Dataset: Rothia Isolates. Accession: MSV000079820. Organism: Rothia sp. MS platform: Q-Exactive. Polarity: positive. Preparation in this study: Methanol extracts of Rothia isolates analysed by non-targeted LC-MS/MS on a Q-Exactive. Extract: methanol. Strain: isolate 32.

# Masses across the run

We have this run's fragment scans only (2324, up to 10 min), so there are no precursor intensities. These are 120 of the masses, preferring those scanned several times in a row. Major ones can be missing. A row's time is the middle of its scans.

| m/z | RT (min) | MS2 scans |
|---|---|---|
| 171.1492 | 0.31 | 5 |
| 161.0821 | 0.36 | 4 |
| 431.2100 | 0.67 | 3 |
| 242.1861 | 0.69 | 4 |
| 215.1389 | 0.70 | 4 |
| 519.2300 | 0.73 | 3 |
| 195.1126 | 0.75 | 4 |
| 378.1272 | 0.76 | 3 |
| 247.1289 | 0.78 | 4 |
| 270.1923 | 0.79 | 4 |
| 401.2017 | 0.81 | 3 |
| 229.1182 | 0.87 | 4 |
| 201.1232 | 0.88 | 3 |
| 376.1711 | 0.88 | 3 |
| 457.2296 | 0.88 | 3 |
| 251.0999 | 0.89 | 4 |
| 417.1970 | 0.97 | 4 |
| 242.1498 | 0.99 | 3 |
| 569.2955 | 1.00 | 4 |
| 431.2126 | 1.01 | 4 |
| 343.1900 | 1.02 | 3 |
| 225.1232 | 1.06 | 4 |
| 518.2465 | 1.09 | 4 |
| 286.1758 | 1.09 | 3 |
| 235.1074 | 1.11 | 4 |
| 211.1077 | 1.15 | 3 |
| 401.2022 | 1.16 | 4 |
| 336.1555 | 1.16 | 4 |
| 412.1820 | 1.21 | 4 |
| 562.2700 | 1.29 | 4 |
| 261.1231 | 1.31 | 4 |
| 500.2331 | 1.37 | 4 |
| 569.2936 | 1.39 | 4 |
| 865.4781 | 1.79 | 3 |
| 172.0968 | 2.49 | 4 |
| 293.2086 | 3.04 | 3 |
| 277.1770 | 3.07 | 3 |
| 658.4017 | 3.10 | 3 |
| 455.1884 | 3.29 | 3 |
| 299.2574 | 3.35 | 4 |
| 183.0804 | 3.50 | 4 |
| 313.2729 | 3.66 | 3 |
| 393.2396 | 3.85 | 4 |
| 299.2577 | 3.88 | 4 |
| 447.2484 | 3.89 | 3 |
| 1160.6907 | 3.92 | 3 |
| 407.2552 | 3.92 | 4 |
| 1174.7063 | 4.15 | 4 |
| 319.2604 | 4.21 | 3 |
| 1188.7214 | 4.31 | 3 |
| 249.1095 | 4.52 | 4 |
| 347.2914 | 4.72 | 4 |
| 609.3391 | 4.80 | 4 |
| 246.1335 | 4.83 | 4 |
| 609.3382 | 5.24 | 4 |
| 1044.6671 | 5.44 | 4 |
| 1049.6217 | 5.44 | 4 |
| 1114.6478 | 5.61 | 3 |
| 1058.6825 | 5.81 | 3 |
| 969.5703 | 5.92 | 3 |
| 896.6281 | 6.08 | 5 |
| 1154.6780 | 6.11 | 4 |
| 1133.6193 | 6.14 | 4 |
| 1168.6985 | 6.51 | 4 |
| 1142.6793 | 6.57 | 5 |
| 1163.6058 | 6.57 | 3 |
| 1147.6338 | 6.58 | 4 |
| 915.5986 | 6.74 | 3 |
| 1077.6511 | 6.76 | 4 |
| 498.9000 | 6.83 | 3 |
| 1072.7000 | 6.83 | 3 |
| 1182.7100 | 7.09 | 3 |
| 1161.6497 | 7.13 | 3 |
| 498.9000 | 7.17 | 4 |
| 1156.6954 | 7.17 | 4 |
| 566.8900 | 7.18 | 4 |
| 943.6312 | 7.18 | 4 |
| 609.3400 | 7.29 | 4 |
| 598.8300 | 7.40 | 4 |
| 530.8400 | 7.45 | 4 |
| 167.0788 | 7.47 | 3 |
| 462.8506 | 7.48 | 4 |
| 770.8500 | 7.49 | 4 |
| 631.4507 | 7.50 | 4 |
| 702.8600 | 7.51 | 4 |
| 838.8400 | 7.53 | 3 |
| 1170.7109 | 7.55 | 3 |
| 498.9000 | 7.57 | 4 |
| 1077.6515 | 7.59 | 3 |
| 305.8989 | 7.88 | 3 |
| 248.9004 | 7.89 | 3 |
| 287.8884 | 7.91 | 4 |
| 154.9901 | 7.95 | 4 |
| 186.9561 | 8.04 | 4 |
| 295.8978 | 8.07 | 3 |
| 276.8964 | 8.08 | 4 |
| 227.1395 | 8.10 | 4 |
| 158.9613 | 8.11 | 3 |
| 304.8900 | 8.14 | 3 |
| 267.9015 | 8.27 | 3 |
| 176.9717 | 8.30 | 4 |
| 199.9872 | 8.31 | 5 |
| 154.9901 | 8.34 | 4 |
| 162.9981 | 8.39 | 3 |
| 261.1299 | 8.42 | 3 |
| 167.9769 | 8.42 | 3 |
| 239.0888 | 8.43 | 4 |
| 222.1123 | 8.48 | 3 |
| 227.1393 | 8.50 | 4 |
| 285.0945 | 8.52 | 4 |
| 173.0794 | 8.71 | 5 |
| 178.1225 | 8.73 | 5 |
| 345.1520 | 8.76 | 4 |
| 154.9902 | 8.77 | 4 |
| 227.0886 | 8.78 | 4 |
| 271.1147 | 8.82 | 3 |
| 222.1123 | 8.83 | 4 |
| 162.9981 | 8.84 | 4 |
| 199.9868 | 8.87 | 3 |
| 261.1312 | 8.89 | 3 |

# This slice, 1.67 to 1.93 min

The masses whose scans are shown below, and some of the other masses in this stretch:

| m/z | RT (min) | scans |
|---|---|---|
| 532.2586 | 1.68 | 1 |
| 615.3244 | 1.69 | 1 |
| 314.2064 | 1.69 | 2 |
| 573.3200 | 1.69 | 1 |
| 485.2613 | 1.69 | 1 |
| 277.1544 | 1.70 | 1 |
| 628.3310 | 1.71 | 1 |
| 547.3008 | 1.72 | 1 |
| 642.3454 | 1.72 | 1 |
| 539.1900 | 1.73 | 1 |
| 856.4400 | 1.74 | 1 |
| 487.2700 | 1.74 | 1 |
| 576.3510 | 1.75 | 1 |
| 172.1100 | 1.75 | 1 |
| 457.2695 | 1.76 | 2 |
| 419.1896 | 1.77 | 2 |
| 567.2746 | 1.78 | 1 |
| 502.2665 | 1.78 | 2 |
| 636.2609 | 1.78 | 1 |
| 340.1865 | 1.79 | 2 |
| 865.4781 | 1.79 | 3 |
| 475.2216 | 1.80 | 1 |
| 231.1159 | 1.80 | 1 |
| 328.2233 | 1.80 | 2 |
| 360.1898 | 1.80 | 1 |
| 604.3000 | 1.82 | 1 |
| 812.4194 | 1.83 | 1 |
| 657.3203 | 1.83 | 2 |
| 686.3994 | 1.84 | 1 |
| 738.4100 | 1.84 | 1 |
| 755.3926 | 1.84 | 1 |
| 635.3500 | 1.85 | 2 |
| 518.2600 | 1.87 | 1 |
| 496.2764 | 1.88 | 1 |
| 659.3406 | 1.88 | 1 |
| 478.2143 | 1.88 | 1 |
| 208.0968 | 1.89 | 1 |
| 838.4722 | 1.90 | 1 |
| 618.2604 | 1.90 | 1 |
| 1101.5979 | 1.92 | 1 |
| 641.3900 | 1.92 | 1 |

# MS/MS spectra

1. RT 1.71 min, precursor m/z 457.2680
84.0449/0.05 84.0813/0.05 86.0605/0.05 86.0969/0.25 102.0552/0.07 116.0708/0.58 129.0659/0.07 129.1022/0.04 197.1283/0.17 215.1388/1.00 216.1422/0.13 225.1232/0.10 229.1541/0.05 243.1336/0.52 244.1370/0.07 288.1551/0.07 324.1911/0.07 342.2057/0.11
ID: Small ions: 129.0659 C5H9N2O2+, 116.0708 C5H10NO2+, 102.0552 C4H8NO2+, 86.0969 C5H12N+, 86.0605 C4H8NO+, 84.0813 C5H10N+, 84.0449 C4H6NO+. Commonly read as 86.0969 (leucine or isoleucine immonium), though other structures fit.

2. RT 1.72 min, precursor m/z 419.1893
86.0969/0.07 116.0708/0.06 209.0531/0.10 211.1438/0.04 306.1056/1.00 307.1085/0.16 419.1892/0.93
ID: Ion C18H28N4NaO6+, likely [M+Na]+ of C18H28N4O6; structure open.
Chance of each structure for C18H28N4O6 [M+Na]+: CCC(C)C(NC(=O)C1CCCN1C(=O)CNC(=O)C1CCC(=O)N1)C(=O)O (in silico) (10%); CC(C)CC(NC(=O)C1CCCN1C(=O)CNC(=O)C1CCC(=O)N1)C(=O)O (in silico) (4%); other (86%)
Annotated peaks: 419.1892 C18H28N4NaO6+ (precursor); 306.1056 C12H17N3NaO5+; 211.1438 C11H19N2O2+; 209.0531 C7H10N2NaO4+; 116.0708 C5H10NO2+; 86.0969 C5H12N+

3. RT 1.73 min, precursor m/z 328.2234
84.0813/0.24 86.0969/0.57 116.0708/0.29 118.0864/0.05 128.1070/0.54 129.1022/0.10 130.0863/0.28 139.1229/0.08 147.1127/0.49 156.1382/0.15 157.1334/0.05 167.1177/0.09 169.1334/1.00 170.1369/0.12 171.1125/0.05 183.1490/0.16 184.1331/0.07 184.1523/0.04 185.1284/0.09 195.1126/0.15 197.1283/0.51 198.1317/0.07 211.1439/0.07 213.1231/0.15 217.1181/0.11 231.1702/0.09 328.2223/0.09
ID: Ion formula probably C16H30N3O4+. This scan alone may not settle the call.
Chance of each structure for C16H29N3O4 [M+H]+: Val-Leu-Pro, CC(C)CC(NC(=O)C(N)C(C)C)C(=O)N1CCCC1C(=O)O (14%); Val-Ile-Pro, CCC(C)C(NC(=O)C(N)C(C)C)C(=O)N1CCCC1C(=O)O (5%); Diprotin B, CC(C)CC(NC(=O)C1CCCN1C(=O)C(N)C(C)C)C(=O)O (3%); other (78%)
Annotated peaks: 328.2223 C16H30N3O4+ (precursor); 231.1702 C11H23N2O3+; 217.1181 C9H17N2O4+; 213.1231 C10H17N2O3+; 211.1439 C11H19N2O2+; 197.1283 C10H17N2O2+; 195.1126 C10H15N2O2+; 185.1284 C9H17N2O2+; 184.1331 C10H18NO2+; 183.1490 C10H19N2O+; 171.1125 C8H15N2O2+; 169.1334 C9H17N2O+; 167.1177 C9H15N2O+; 157.1334 C8H17N2O+; 156.1382 C9H18NO+; 147.1127 C6H15N2O2+; 139.1229 C8H15N2+; 130.0863 C6H12NO2+; 129.1022 C6H13N2O+; 128.1070 C7H14NO+; 118.0864 C5H12NO2+; 116.0708 C5H10NO2+; 86.0969 C5H12N+; 84.0813 C5H10N+

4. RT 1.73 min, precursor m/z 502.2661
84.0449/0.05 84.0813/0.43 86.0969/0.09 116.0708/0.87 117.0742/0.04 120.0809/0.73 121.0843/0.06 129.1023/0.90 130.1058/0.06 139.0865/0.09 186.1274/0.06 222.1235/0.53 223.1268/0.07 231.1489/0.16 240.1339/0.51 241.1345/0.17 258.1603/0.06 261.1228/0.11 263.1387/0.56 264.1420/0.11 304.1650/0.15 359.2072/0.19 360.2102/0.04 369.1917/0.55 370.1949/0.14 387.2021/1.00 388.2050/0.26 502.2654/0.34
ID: Ion C25H36N5O6+, likely [M+H]+ of C25H35N5O6; structure open.
Chance of each structure for C25H35N5O6 [M+H]+: NCCCCC(NC(=O)C1CCC(=O)N1)C(=O)NC(Cc1ccccc1)C(=O)N1CCCC1C(=O)O (in silico) (20%); other (80%)
Annotated peaks: 502.2654 C25H36N5O6+ (precursor); 387.2021 C20H27N4O4+; 369.1917 C20H25N4O3+; 359.2072 C19H27N4O3+; 304.1650 C16H22N3O3+; 263.1387 C14H19N2O3+; 261.1228 C14H17N2O3+; 258.1603 C15H20N3O+; 240.1339 C11H18N3O3+; 231.1489 C14H19N2O+; 222.1235 C11H16N3O2+; 186.1274 C13H16N+; 139.0865 C7H11N2O+; 129.1023 C6H13N2O+; 120.0809 C8H10N+; 116.0708 C5H10NO2+; 86.0969 C5H12N+; 84.0813 C5H10N+; 84.0449 C4H6NO+

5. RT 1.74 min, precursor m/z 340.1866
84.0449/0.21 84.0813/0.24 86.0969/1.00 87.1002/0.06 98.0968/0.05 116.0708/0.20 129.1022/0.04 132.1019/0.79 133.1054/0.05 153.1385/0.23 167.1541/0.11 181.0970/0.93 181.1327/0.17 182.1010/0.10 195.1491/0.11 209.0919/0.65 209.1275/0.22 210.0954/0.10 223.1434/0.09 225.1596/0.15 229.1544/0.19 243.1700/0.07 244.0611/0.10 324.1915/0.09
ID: The ion is C16H26N3O5+.
Chance of each structure for C16H25N3O5 [M+H]+: CC(C)CC(NC(=O)C1CCCN1C(=O)C1CCC(=O)N1)C(=O)O (in silico) (8%); CCC(C)C(NC(=O)C1CCCN1C(=O)C1CCC(=O)N1)C(=O)O (in silico) (6%); other (86%)
Annotated peaks: 243.1700 C12H23N2O3+; 229.1544 C11H21N2O3+; 225.1596 C12H21N2O2+; 223.1434 C12H19N2O2+; 209.1275 C11H17N2O2+; 209.0919 C10H13N2O3+; 195.1491 C11H19N2O+; 181.1327 C10H17N2O+; 181.0970 C9H13N2O2+; 167.1541 C10H19N2+; 153.1385 C9H17N2+; 132.1019 C6H14NO2+; 129.1022 C6H13N2O+; 116.0708 C5H10NO2+; 98.0968 C6H12N+; 86.0969 C5H12N+; 84.0813 C5H10N+; 84.0449 C4H6NO+

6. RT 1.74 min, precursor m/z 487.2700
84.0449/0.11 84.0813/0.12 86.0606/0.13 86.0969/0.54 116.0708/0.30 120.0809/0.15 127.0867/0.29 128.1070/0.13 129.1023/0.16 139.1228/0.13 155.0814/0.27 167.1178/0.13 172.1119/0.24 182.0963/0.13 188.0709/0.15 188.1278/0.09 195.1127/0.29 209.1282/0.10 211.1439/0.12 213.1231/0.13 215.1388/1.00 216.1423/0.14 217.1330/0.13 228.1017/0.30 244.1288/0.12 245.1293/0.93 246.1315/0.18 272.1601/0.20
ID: Small ions: 172.1119 C12H14N+, 167.1178 C9H15N2O+, 155.0814 C7H11N2O2+, 139.1228 C8H15N2+, 129.1023 C6H13N2O+, 128.1070 C7H14NO+, 127.0867 C6H11N2O+, 120.0809 C8H10N+, 116.0708 C5H10NO2+, 86.0969 C5H12N+, 86.0606 C4H8NO+, 84.0813 C5H10N+, 84.0449 C4H6NO+. Commonly read as 120.0809 (phenylalanine immonium), 86.0969 (leucine or isoleucine immonium), though other structures fit. Candidate ion formulas, none certain: C29H35N4O3+, score 0.12.

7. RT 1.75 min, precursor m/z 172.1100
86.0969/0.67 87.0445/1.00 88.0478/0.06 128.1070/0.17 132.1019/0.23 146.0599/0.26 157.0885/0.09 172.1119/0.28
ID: Small ions: 128.1070 C7H14NO+, 87.0445 C4H7O2+, 86.0969 C5H12N+. Commonly read as 86.0969 (leucine or isoleucine immonium), though other structures fit.

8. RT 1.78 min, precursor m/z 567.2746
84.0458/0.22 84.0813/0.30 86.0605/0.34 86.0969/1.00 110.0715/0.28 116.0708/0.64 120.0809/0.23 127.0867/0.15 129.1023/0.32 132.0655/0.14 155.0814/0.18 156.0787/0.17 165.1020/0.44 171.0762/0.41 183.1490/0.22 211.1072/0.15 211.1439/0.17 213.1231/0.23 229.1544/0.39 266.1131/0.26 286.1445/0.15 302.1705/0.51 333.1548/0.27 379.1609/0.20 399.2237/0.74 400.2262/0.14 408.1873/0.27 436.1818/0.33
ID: Small ions: 171.0762 C7H11N2O3+, 165.1020 C9H13N2O+, 155.0814 C7H11N2O2+, 132.0655 C5H10NO3+, 129.1023 C6H13N2O+, 127.0867 C6H11N2O+, 120.0809 C8H10N+, 116.0708 C5H10NO2+, 110.0715 C5H8N3+, 86.0969 C5H12N+, 86.0605 C4H8NO+, 84.0813 C5H10N+. Commonly read as 120.0809 (phenylalanine immonium), 110.0715 (histidine immonium), 86.0969 (leucine or isoleucine immonium), though other structures fit.

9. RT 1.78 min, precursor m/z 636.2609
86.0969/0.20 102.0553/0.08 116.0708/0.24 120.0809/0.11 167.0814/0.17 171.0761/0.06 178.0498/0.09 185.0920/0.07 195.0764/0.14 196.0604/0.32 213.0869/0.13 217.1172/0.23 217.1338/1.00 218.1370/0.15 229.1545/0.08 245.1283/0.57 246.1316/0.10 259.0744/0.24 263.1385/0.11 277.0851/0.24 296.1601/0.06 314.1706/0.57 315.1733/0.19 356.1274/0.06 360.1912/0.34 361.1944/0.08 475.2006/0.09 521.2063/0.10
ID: Small ions: 171.0761 C7H11N2O3+, 167.0814 C8H11N2O2+, 120.0809 C8H10N+, 116.0708 C5H10NO2+, 102.0553 C4H8NO2+, 86.0969 C5H12N+. Commonly read as 86.0969 (leucine or isoleucine immonium), though other structures fit.

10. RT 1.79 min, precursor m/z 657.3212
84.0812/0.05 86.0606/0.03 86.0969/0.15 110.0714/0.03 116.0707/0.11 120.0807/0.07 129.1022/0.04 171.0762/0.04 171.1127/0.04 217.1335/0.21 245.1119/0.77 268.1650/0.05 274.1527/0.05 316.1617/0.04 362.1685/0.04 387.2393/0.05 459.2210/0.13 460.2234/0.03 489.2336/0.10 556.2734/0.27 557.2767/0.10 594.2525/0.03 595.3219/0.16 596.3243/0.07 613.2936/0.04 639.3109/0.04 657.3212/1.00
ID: Ion C30H46N6NaO9+, likely [M+Na]+ of C30H46N6O9; structure open. This scan alone may not settle the call.
Annotated peaks: 657.3212 C30H46N6NaO9+ (precursor); 639.3109 C30H44N6NaO8+; 613.2936 C28H42N6NaO8+; 595.3219 C29H44N6NaO6+; 556.2734 C26H39N5NaO7+; 362.1685 C16H25N3NaO5+; 316.1617 C12H22N5O5+; 274.1527 C13H21N3NaO2+; 268.1650 C13H22N3O3+; 245.1119 C9H14N6NaO+; 217.1335 C13H17N2O+; 171.1127 C8H15N2O2+; 171.0762 C7H11N2O3+; 129.1022 C6H13N2O+; 120.0807 C8H10N+; 116.0707 C5H10NO2+; 110.0714 C5H8N3+; 86.0969 C5H12N+; 86.0606 C4H8NO+; 84.0812 C5H10N+

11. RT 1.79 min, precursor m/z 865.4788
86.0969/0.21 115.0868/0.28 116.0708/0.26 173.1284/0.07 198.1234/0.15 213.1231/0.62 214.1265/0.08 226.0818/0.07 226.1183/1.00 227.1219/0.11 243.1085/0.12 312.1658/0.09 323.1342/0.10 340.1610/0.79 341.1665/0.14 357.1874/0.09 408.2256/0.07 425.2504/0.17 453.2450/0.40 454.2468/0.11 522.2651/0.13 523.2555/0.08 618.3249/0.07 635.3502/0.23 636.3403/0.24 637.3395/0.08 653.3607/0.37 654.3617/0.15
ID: Ion formula probably C39H65N10O12+.
Annotated peaks: 653.3607 C29H49N8O9+; 243.1085 C9H15N4O4+; 226.1183 C10H16N3O3+; 226.0818 C9H12N3O4+; 213.1231 C10H17N2O3+; 198.1234 C9H16N3O2+; 173.1284 C8H17N2O2+; 116.0708 C5H10NO2+; 115.0868 C5H11N2O+; 86.0969 C5H12N+

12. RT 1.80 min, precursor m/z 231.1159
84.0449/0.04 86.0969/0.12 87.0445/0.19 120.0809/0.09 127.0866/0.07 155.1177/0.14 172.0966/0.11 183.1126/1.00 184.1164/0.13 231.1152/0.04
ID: Ion C10H19N2O2S+, likely [M+H]+ of C10H18N2O2S; structure open.
Chance of each structure for C10H18N2O2S [M+H]+: 3-(2-methylsulfanylethyl)-6-propan-2-ylpiperazine-2,5-dione, CSCCC1NC(=O)C(C(C)C)NC1=O (29%); other (71%)
Annotated peaks: 231.1152 C10H19N2O2S+ (precursor); 183.1126 C9H15N2O2+; 155.1177 C8H15N2O+; 127.0866 C6H11N2O+; 120.0809 C8H10N+; 87.0445 C4H7O2+; 86.0969 C5H12N+; 84.0449 C4H6NO+

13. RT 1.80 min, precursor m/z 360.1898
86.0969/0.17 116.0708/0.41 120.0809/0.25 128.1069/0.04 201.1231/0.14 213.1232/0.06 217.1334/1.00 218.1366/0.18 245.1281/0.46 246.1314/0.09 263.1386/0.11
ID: Likely Pro-Phe-Pro, O=C(NC(Cc1ccccc1)C(=O)N1CCCC1C(=O)O)C1CCCN1 or a close isomer (C19H25N3O4, [M+H]+).
Annotated peaks: 263.1386 C14H19N2O3+; 245.1281 C14H17N2O2+; 217.1334 C13H17N2O+; 213.1232 C10H17N2O3+; 201.1231 C9H17N2O3+; 128.1069 C7H14NO+; 120.0809 C8H10N+; 116.0708 C5H10NO2+; 86.0969 C5H12N+

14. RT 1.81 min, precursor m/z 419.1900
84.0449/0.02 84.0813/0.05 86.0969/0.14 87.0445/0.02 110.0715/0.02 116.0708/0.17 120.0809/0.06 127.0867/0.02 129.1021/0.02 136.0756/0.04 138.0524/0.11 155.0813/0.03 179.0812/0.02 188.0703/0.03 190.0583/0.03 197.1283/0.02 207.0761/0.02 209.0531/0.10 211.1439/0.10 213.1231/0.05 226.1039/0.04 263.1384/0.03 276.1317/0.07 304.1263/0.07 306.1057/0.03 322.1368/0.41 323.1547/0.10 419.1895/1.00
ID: Ion C18H28N4NaO6+, likely [M+Na]+ of C18H28N4O6; structure open.
Annotated peaks: 419.1895 C18H28N4NaO6+ (precursor); 322.1368 C13H21N3NaO5+; 306.1057 C12H17N3NaO5+; 304.1263 C13H19N3NaO4+; 276.1317 C12H19N3NaO3+; 263.1384 C14H19N2O3+; 226.1039 C6H16N3O6+; 213.1231 C10H17N2O3+; 211.1439 C11H19N2O2+; 209.0531 C7H10N2NaO4+; 207.0761 C10H11N2O3+; 197.1283 C10H17N2O2+; 190.0583 C7H9N3NaO2+; 188.0703 C11H10NO2+; 179.0812 C9H11N2O2+; 155.0813 C7H11N2O2+; 138.0524 C5H9NNaO2+; 136.0756 C8H10NO+; 129.1021 C6H13N2O+; 127.0867 C6H11N2O+; 120.0809 C8H10N+; 116.0708 C5H10NO2+; 110.0715 C5H8N3+; 87.0445 C4H7O2+; 86.0969 C5H12N+; 84.0813 C5H10N+; 84.0449 C4H6NO+

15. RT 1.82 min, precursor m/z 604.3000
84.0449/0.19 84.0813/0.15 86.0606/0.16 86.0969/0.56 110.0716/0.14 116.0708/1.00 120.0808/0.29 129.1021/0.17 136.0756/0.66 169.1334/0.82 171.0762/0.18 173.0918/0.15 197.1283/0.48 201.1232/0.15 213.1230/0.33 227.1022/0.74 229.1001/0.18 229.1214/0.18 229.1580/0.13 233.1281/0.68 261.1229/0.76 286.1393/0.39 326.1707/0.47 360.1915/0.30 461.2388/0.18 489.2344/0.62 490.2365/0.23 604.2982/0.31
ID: Likely beta-casochemotide-1, CC(C)C(NC(=O)C1CCCN1C(=O)C(N)Cc1ccc(O)cc1)C(=O)NC(CCC(=O)O)C(=O)N1CCCC1C(=O)O or a close isomer (C29H41N5O9, [M+H]+).
Annotated peaks: 604.2982 C29H42N5O9+ (precursor); 489.2344 C24H33N4O7+; 461.2388 C23H33N4O6+; 360.1915 C19H26N3O4+; 326.1707 C15H24N3O5+; 286.1393 C12H20N3O5+; 261.1229 C14H17N2O3+; 233.1281 C13H17N2O2+; 229.1580 C16H21O+; 229.1214 C15H17O2+; 227.1022 C10H15N2O4+; 213.1230 C10H17N2O3+; 201.1232 C9H17N2O3+; 197.1283 C10H17N2O2+; 173.0918 C7H13N2O3+; 171.0762 C7H11N2O3+; 169.1334 C9H17N2O+; 136.0756 C8H10NO+; 129.1021 C6H13N2O+; 120.0808 C8H10N+; 116.0708 C5H10NO2+; 110.0716 C5H8N3+; 86.0969 C5H12N+; 86.0606 C4H8NO+; 84.0813 C5H10N+; 84.0449 C4H6NO+

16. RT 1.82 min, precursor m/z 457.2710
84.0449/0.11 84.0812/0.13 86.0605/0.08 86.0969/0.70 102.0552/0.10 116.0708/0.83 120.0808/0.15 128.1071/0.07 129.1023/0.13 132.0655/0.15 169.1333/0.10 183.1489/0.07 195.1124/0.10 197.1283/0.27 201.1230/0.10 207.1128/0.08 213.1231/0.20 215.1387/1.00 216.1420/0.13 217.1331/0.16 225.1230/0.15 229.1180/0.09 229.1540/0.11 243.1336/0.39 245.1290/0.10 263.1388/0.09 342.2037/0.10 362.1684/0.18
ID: Small ions: 169.1333 C9H17N2O+, 132.0655 C5H10NO3+, 129.1023 C6H13N2O+, 128.1071 C7H14NO+, 120.0808 C8H10N+, 116.0708 C5H10NO2+, 102.0552 C4H8NO2+, 86.0969 C5H12N+, 86.0605 C4H8NO+, 84.0812 C5H10N+, 84.0449 C4H6NO+. Commonly read as 120.0808 (phenylalanine immonium), 86.0969 (leucine or isoleucine immonium), though other structures fit.

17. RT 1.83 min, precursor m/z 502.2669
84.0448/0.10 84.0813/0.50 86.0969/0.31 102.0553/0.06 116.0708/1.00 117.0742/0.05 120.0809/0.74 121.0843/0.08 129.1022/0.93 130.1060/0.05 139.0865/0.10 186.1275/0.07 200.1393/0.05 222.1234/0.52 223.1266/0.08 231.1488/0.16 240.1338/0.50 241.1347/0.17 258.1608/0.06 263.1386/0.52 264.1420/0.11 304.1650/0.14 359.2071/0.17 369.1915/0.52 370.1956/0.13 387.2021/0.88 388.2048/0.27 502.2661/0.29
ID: Ion C25H36N5O6+, likely [M+H]+ of C25H35N5O6; structure open.
Chance of each structure for C25H35N5O6 [M+H]+: NCCCCC(NC(=O)C1CCC(=O)N1)C(=O)NC(Cc1ccccc1)C(=O)N1CCCC1C(=O)O (in silico) (20%); other (80%)
Annotated peaks: 502.2661 C25H36N5O6+ (precursor); 387.2021 C20H27N4O4+; 369.1915 C20H25N4O3+; 359.2071 C19H27N4O3+; 304.1650 C16H22N3O3+; 263.1386 C14H19N2O3+; 258.1608 C15H20N3O+; 240.1338 C11H18N3O3+; 231.1488 C14H19N2O+; 222.1234 C11H16N3O2+; 200.1393 C9H18N3O2+; 186.1275 C13H16N+; 139.0865 C7H11N2O+; 129.1022 C6H13N2O+; 120.0809 C8H10N+; 116.0708 C5H10NO2+; 102.0553 C4H8NO2+; 86.0969 C5H12N+; 84.0813 C5H10N+; 84.0448 C4H6NO+

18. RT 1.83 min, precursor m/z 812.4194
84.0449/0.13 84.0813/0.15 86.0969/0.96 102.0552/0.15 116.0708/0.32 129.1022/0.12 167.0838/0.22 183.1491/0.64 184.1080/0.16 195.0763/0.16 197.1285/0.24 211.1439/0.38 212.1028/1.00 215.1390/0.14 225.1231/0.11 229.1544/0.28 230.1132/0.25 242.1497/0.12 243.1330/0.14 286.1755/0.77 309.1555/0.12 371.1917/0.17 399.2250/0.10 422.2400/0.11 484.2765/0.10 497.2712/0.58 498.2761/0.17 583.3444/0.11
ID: Small ions: 129.1022 C6H13N2O+, 116.0708 C5H10NO2+, 102.0552 C4H8NO2+, 86.0969 C5H12N+, 84.0813 C5H10N+, 84.0449 C4H6NO+. Commonly read as 86.0969 (leucine or isoleucine immonium), 84.0813 (lysine or pipecolate immonium), though other structures fit.

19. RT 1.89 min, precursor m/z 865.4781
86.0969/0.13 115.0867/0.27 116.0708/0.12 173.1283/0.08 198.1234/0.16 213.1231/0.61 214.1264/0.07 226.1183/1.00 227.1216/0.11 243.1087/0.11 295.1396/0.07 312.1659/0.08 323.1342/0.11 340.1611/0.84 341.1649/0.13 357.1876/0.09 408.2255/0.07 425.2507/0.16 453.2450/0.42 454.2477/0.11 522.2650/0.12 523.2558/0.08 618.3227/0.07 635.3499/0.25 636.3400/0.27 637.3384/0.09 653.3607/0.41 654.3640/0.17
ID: Ion formula probably C39H65N10O12+.
Annotated peaks: 653.3607 C29H49N8O9+; 523.2558 C28H35N4O6+; 522.2650 C22H40N3O11+; 243.1087 C9H15N4O4+; 226.1183 C10H16N3O3+; 213.1231 C10H17N2O3+; 198.1234 C9H16N3O2+; 173.1283 C8H17N2O2+; 116.0708 C5H10NO2+; 115.0867 C5H11N2O+; 86.0969 C5H12N+

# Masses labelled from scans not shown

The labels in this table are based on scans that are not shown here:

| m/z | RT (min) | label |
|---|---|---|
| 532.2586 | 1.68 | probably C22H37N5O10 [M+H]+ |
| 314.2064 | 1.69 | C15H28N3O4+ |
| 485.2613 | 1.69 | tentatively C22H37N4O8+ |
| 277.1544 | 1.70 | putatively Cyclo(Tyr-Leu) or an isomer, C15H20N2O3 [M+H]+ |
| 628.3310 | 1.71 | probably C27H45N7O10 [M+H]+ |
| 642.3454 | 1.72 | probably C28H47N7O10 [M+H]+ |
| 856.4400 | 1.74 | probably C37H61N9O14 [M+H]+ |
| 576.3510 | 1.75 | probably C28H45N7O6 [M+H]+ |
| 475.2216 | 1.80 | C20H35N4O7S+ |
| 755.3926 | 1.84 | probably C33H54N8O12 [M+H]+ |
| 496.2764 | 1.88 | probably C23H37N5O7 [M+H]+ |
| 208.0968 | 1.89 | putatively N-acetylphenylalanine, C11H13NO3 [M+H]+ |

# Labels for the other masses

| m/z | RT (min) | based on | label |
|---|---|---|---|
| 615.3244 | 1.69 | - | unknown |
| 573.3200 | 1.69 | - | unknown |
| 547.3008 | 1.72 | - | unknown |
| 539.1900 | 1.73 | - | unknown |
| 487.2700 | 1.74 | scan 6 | unknown |
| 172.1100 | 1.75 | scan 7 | unknown |
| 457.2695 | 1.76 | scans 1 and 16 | unknown |
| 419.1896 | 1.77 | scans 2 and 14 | probably C18H28N4O6 [M+Na]+ |
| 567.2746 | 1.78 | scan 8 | unknown |
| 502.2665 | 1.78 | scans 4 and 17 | probably C25H35N5O6 [M+H]+ |
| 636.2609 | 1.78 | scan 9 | unknown |
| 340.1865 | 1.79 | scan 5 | C16H26N3O5+ |
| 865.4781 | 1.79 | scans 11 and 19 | tentatively C39H65N10O12+ |
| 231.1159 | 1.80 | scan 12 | probably C10H18N2O2S [M+H]+ |
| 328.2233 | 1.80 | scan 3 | tentatively C16H30N3O4+ |
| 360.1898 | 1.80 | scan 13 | likely Pro-Phe-Pro or an isomer, C19H25N3O4 [M+H]+ |
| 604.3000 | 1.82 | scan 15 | likely beta-casochemotide-1 or an isomer, C29H41N5O9 [M+H]+ |
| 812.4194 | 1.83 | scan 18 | unknown |
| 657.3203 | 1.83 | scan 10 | probably C30H46N6O9 [M+Na]+ |
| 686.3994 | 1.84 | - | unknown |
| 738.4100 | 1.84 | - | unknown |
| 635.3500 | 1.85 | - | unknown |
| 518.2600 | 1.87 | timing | probably [M+Na]+ of the molecule that gives 496.2764 (C23H37N5O7) |
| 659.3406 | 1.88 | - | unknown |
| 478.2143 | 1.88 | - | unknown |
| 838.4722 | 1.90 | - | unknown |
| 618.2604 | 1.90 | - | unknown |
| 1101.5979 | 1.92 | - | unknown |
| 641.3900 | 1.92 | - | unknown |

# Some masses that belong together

- At 1.88 min, 2 masses probably come from one molecule, C23H37N5O7: 496.2764 [M+H]+ and 518.2600 [M+Na]+.